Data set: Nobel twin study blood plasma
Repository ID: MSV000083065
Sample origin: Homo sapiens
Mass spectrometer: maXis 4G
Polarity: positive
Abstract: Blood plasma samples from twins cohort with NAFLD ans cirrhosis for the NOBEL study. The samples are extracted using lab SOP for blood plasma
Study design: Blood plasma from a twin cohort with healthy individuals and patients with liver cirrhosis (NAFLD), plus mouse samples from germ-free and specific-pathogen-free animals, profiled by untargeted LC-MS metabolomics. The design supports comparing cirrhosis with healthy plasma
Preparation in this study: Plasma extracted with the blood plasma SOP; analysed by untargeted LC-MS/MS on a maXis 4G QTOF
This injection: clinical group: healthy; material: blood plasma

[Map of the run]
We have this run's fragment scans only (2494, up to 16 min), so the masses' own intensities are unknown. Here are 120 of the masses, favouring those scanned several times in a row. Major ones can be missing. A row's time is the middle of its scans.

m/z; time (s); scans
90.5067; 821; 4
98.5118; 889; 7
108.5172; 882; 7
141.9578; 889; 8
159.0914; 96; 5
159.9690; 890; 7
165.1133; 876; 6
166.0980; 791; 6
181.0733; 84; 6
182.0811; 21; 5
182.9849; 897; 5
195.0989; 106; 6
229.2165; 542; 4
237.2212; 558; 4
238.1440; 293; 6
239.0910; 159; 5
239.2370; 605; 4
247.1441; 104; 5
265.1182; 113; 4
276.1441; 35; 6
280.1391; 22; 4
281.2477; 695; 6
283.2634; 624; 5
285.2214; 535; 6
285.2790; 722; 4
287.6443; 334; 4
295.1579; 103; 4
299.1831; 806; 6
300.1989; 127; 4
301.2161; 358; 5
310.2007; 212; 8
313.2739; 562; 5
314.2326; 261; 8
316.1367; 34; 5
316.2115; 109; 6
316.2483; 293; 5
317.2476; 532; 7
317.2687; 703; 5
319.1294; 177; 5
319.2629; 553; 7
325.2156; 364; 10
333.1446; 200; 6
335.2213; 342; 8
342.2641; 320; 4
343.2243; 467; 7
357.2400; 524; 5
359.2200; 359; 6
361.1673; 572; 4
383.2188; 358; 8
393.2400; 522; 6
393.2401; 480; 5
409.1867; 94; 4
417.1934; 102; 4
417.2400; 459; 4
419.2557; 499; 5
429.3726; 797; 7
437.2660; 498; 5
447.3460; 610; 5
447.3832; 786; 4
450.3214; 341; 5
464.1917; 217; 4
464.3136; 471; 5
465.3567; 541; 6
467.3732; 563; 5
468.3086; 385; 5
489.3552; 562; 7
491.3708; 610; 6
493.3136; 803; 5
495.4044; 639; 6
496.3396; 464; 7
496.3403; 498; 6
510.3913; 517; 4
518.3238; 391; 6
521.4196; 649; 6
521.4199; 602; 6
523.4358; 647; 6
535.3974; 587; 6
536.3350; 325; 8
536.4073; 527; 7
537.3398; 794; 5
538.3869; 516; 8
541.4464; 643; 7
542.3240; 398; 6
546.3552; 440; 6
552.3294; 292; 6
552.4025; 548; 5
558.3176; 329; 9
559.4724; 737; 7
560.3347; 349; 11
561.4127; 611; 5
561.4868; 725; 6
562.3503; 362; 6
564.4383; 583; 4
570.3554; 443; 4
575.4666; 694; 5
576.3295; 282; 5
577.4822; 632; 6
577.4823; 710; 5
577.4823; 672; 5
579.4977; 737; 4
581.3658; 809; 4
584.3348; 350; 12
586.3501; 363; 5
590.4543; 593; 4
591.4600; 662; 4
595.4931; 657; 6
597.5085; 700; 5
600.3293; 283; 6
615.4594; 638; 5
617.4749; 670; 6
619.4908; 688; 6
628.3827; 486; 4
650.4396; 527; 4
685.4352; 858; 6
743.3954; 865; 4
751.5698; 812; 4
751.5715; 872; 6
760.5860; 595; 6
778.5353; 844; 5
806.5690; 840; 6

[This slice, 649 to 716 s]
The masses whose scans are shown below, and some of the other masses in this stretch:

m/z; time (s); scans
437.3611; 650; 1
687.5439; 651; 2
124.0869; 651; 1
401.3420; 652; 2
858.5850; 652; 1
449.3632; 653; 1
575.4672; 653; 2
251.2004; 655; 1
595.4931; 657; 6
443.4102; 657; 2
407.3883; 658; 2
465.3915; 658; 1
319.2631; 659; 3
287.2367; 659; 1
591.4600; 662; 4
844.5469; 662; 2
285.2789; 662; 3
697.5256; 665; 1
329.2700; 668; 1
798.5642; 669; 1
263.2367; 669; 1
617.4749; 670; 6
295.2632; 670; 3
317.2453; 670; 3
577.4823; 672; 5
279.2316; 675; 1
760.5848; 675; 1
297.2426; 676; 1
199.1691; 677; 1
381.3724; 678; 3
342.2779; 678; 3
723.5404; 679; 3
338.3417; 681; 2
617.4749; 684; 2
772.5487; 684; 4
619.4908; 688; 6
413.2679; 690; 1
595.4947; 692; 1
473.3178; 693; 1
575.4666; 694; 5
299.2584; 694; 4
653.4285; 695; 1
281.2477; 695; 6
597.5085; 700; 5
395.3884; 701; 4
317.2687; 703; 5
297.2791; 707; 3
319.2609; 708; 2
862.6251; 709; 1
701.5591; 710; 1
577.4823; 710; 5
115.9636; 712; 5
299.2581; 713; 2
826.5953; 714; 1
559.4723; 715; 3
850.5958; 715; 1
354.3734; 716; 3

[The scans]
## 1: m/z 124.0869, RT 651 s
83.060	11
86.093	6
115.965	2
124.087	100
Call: The ion is C6H10N3+. Confidence 0.98.
Annotated peaks: m/z 124.087 C6H10N3+ (precursor) | m/z 83.060 C4H7N2+ (C2H3N lost)

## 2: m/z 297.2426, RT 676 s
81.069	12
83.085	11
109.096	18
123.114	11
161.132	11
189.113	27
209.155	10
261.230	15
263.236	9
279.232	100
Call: The ion is C18H33O3+. Confidence 1.00.
Annotated peaks: m/z 279.232 C18H31O2+ (H2O lost) | m/z 161.132 C12H17+ | m/z 83.085 C6H11+

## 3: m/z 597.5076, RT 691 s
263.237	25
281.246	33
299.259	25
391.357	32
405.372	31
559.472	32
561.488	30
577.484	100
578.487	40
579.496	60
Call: Ion formula probably C36H69O6+.

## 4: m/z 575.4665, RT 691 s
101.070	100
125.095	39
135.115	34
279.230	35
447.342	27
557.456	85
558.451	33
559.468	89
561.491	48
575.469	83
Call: Ion formula probably C36H63O5+.

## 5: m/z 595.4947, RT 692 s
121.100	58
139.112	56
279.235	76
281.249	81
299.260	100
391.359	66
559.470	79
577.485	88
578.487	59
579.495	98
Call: The ion is C36H67O6+. This scan alone may not settle the call.

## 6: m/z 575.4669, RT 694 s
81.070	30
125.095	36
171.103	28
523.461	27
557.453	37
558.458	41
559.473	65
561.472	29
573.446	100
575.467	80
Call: Ion formula probably C36H63O5+. This scan alone may not settle the call.

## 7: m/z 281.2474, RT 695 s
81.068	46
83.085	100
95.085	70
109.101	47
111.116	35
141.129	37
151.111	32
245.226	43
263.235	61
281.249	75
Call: Neutral losses: 2 H2O to 245.226. By mass alone: 111.116 C8H15+, 109.101 C8H13+, 83.085 C6H11+. No confident formula. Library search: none.

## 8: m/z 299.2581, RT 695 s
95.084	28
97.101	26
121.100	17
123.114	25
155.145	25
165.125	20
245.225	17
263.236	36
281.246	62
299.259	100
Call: The ion is C18H35O3+. This scan alone may not settle the call.

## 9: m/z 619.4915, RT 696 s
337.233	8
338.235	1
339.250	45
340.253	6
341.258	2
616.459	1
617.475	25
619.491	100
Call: Ion formula probably C36H68NaO6+. This scan alone may not settle the call. Confidence 0.74.
Annotated peaks: m/z 619.491 C36H68NaO6+ (precursor) | m/z 339.250 C18H36NaO4+

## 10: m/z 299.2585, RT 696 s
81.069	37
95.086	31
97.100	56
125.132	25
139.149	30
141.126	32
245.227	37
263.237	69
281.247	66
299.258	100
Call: Ion C18H35O3+, likely [M+H]+ of C18H34O3; structure open.

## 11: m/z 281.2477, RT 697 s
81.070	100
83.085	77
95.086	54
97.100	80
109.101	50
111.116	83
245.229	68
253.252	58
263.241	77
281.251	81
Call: Comes out with scan 10, and the two masses fit one molecule, C18H34O3, as [M+H]+ there and [M+H-H2O]+ here. Without that clue: Neutral losses: CO to 253.252. By mass alone: 111.116 C8H15+, 109.101 C8H13+, 83.085 C6H11+, 81.070 C6H9+. No confident formula. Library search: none.

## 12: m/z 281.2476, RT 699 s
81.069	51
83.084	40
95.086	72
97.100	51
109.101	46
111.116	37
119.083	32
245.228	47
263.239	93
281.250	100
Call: Elutes with scan 10, and the two masses fit one molecule, C18H34O3, as [M+H]+ there and [M+H-H2O]+ here. From this scan alone: By mass alone: 111.116 C8H15+, 109.101 C8H13+, 95.086 C7H11+. No confident formula. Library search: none.

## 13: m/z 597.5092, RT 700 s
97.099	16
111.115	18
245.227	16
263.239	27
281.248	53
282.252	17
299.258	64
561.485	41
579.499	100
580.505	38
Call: Ion formula probably C36H69O6+.

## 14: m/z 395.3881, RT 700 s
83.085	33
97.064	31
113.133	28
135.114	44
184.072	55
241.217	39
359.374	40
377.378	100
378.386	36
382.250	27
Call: Neutral losses: H2O to 377.378. By mass alone: 113.133 C8H17+, 83.085 C6H11+. No confident formula. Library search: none.

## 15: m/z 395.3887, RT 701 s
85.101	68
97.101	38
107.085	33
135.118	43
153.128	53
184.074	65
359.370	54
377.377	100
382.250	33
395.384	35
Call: Neutral losses: H2O to 377.377. By mass alone: 97.101 C7H13+, 85.101 C6H13+. No confident formula. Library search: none.

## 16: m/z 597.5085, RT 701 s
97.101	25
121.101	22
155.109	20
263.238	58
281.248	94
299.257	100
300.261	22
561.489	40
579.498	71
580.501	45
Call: The ion is C36H69O6+. This scan alone may not settle the call.

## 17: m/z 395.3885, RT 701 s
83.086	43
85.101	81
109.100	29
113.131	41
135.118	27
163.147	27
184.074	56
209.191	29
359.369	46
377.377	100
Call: Neutral losses: H2O to 377.377. By mass alone: 85.101 C6H13+, 83.086 C6H11+. No confident formula. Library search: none.

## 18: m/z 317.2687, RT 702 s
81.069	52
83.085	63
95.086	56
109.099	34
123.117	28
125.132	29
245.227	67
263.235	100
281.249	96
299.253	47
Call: The ion is C18H37O4+. This scan alone may not settle the call.

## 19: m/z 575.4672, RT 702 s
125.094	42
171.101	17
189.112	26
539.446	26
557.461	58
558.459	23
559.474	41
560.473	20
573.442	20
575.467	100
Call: Ion formula probably C36H63O5+.

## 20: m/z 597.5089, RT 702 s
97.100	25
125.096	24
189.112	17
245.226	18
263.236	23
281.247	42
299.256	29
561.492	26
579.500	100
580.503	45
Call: Ion formula probably C36H69O6+.

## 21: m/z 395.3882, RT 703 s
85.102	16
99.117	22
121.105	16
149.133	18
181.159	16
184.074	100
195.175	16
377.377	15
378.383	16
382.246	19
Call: Neutral losses: H2O to 377.377. By mass alone: 99.117 C7H15+. No confident formula. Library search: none.

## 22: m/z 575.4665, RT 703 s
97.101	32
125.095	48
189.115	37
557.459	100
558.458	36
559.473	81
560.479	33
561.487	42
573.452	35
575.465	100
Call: Ion formula probably C36H63O5+.

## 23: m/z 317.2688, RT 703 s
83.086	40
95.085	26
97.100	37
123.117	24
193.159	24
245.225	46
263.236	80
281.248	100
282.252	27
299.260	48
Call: Ion C18H37O4+, likely [M+H]+ of C18H36O4; structure open. Confidence 0.96. Likely class: Fatty Acyls.
Annotated peaks: m/z 281.248 C18H33O2+ (2 H2O lost) | m/z 263.236 C18H31O+ (3 H2O lost) | m/z 123.117 C9H15+ | m/z 97.100 C7H13+ | m/z 95.085 C7H11+ | m/z 83.086 C6H11+
Candidates for C18H36O4 [M+H]+, with the chance of each: 9,10-Dihydroxystearic acid, CCCCCCCCC(O)C(O)CCCCCCCC(=O)O (11%) | 10,13-dihydroxyoctadecanoic acid, CCCCCC(O)CCC(O)CCCCCCCCC(=O)O (8%) | 8,11-dihydroxyoctadecanoic acid, CCCCCCCC(O)CCC(O)CCCCCCC(=O)O (6%) | 10,12-dihydroxyoctadecanoic acid, CCCCCCC(O)CC(O)CCCCCCCCC(=O)O (6%) | 9,12-dihydroxy stearic acid, CCCCCCC(O)CCC(O)CCCCCCCC(=O)O (5%) | something else (64%)

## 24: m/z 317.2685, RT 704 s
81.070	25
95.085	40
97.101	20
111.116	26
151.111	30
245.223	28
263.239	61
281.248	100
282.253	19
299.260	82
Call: The ion is C18H37O4+. This scan alone may not settle the call.

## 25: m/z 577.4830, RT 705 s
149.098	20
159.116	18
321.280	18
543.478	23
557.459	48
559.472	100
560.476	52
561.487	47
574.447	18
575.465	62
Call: The ion is C36H65O5+.

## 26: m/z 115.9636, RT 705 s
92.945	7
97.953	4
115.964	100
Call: Likely inorganic or metal-containing ion. This scan alone may not settle the call. Confidence 0.78.

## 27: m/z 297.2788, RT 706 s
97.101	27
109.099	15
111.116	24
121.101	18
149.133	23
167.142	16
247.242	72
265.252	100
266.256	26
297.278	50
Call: Probably FA 18:1 methyl ester, C19H36O2, as [M+H]+. Confidence 0.80.
Annotated peaks: m/z 297.278 C19H37O2+ (precursor) | m/z 265.252 C18H33O+ (CH4O lost) | m/z 247.242 C18H31+ | m/z 167.142 C11H19O+ (C8H18O lost) | m/z 149.133 C11H17+ | m/z 121.101 C9H13+ | m/z 111.116 C8H15+ (C11H22O2 lost) | m/z 97.101 C7H13+

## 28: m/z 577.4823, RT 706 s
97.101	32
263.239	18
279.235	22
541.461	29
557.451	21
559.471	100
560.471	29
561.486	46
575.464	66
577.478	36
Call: The ion is C36H65O5+.

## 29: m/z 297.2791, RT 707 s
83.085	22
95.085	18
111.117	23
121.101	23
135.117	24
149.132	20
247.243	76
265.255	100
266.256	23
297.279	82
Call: The ion is C19H37O2+.

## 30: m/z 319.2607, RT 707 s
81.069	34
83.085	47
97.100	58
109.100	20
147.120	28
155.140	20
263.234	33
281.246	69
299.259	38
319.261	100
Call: Comes out with scan 27, and together they fit one molecule, C19H36O2, as [M+H]+ there and [M+Na]+ here. Tentatively the lipid FA 18:1 methyl ester (C19H36O2, [M+Na]+). Another ion of the same compound would help confirm this. Confidence 0.52.
Annotated peaks: m/z 319.261 C19H36NaO2+ (precursor) | m/z 281.246 C18H33O2+ (CH3Na lost) | m/z 263.234 C16H32NaO+ (C3H4O lost) | m/z 97.100 C7H13+ | m/z 83.085 C6H11+ | m/z 81.069 C6H9+

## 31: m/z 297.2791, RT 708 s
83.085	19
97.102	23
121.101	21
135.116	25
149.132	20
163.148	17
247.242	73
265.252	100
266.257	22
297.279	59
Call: Ion C19H37O2+, likely [M+H]+ of C19H36O2; structure open. Confidence 0.82. Likely class: Fatty Acyls.
Annotated peaks: m/z 297.279 C19H37O2+ (precursor) | m/z 265.252 C18H33O+ (CH4O lost) | m/z 247.242 C18H31+ | m/z 163.148 C12H19+ | m/z 149.132 C11H17+ | m/z 135.116 C10H15+ | m/z 121.101 C9H13+ | m/z 97.102 C7H13+ | m/z 83.085 C6H11+

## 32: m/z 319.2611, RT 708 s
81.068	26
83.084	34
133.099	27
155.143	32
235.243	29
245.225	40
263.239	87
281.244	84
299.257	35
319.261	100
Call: Elutes with scan 27, and the two masses fit one molecule, C19H36O2, as [M+H]+ there and [M+Na]+ here. That would make the ion C19H36NaO2+.

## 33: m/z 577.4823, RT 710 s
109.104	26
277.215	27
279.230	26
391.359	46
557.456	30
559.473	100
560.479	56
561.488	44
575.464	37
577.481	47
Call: Ion formula probably C36H65O5+.

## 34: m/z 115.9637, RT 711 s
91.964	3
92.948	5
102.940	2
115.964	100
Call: Likely inorganic or metal-containing ion. This scan alone may not settle the call. Confidence 0.78.

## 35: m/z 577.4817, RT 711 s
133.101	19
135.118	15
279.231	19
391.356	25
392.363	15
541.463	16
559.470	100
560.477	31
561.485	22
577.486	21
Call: Ion formula probably C36H65O5+. Confidence 0.80.
Annotated peaks: m/z 577.486 C36H65O5+ (precursor) | m/z 560.477 C36H64O4+• | m/z 559.470 C36H63O4+ (H2O lost) | m/z 391.356 C26H47O2+ (C10H18O3 lost) | m/z 279.231 C18H31O2+ | m/z 133.101 C10H13+

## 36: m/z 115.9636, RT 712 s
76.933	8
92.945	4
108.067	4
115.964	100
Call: Likely inorganic or metal-containing ion. This scan alone may not settle the call. Confidence 0.78.

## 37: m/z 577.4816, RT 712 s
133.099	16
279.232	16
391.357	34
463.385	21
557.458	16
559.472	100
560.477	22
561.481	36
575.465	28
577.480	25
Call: Ion formula probably C36H65O5+.

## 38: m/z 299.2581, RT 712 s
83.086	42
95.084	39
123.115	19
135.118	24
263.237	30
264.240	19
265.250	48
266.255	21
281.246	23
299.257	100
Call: The ion is C18H35O3+.

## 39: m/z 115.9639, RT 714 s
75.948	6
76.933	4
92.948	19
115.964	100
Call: Likely inorganic or metal-containing ion. Confidence 0.80.

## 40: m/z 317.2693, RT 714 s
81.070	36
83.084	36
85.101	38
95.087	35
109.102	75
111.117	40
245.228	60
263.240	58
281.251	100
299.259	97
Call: The ion is C18H37O4+. This scan alone may not settle the call.

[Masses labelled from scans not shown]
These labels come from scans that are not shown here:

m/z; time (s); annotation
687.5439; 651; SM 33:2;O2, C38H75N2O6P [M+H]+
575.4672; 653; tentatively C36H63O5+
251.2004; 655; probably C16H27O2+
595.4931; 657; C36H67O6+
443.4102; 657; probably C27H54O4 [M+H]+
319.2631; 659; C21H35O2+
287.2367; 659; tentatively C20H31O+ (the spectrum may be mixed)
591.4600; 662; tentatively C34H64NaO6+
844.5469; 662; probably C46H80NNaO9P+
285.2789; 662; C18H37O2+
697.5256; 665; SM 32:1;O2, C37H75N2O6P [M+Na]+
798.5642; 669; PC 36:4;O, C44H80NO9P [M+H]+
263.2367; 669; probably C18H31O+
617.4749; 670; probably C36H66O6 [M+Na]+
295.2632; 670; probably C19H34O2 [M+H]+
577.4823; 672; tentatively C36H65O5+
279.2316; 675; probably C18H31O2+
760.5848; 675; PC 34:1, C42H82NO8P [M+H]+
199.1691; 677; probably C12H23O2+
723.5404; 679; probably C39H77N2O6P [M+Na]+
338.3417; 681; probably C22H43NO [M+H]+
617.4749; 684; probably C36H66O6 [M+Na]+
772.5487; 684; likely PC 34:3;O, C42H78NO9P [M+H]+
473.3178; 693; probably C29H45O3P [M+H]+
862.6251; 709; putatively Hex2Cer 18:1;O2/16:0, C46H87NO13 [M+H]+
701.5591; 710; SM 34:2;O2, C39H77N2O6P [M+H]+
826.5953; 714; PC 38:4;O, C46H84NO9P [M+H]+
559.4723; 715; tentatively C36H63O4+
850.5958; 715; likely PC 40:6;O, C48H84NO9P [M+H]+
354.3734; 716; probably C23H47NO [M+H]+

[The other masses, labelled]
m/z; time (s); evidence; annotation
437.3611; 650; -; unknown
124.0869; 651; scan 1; C6H10N3+
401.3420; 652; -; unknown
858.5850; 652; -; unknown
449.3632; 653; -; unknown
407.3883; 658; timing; probably [M+H-2H2O]+ of the molecule that gives 443.4102 (C27H54O4)
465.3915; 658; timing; probably [M+Na]+ of the molecule that gives 443.4102 (C27H54O4)
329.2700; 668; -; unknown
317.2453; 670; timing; probably [M+Na]+ of the molecule that gives 295.2632 (C19H34O2)
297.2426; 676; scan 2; C18H33O3+
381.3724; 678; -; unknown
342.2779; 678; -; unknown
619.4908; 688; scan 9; tentatively C36H68NaO6+
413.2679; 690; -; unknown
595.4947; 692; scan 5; probably C36H67O6+
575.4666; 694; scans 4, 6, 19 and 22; tentatively C36H63O5+
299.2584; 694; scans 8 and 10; probably C18H34O3 [M+H]+
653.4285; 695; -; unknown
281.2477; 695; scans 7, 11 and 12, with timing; probably [M+H-H2O]+ of the molecule that gives 299.2584 (C18H34O3)
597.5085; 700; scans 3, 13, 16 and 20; tentatively C36H69O6+
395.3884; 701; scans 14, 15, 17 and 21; unknown
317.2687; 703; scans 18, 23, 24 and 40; probably C18H36O4 [M+H]+
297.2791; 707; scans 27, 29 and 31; likely FA 18:1 methyl ester, C19H36O2 [M+H]+
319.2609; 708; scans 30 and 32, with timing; probably [M+Na]+ of the molecule that gives 297.2791 (likely FA 18:1 methyl ester)
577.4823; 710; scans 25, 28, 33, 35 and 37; probably C36H65O5+
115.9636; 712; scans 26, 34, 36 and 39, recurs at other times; probably an inorganic or metal-containing ion (perhaps background, or a peak's tail)
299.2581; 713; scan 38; probably C18H35O3+

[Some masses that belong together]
- At 657 s, 3 masses probably come from one molecule, C27H54O4: 443.4102 [M+H]+, 465.3915 [M+Na]+ and 407.3883 [M+H-2H2O]+.
- At 670 s, 2 masses probably come from one molecule, C19H34O2: 295.2632 [M+H]+ and 317.2453 [M+Na]+.
- At 694 s, 2 masses probably come from one molecule, C18H34O3: 299.2584 [M+H]+ and 281.2477 [M+H-H2O]+.
- At 707 s, 2 masses probably come from one molecule, likely FA 18:1 methyl ester (C19H36O2): 297.2791 [M+H]+ and 319.2609 [M+Na]+.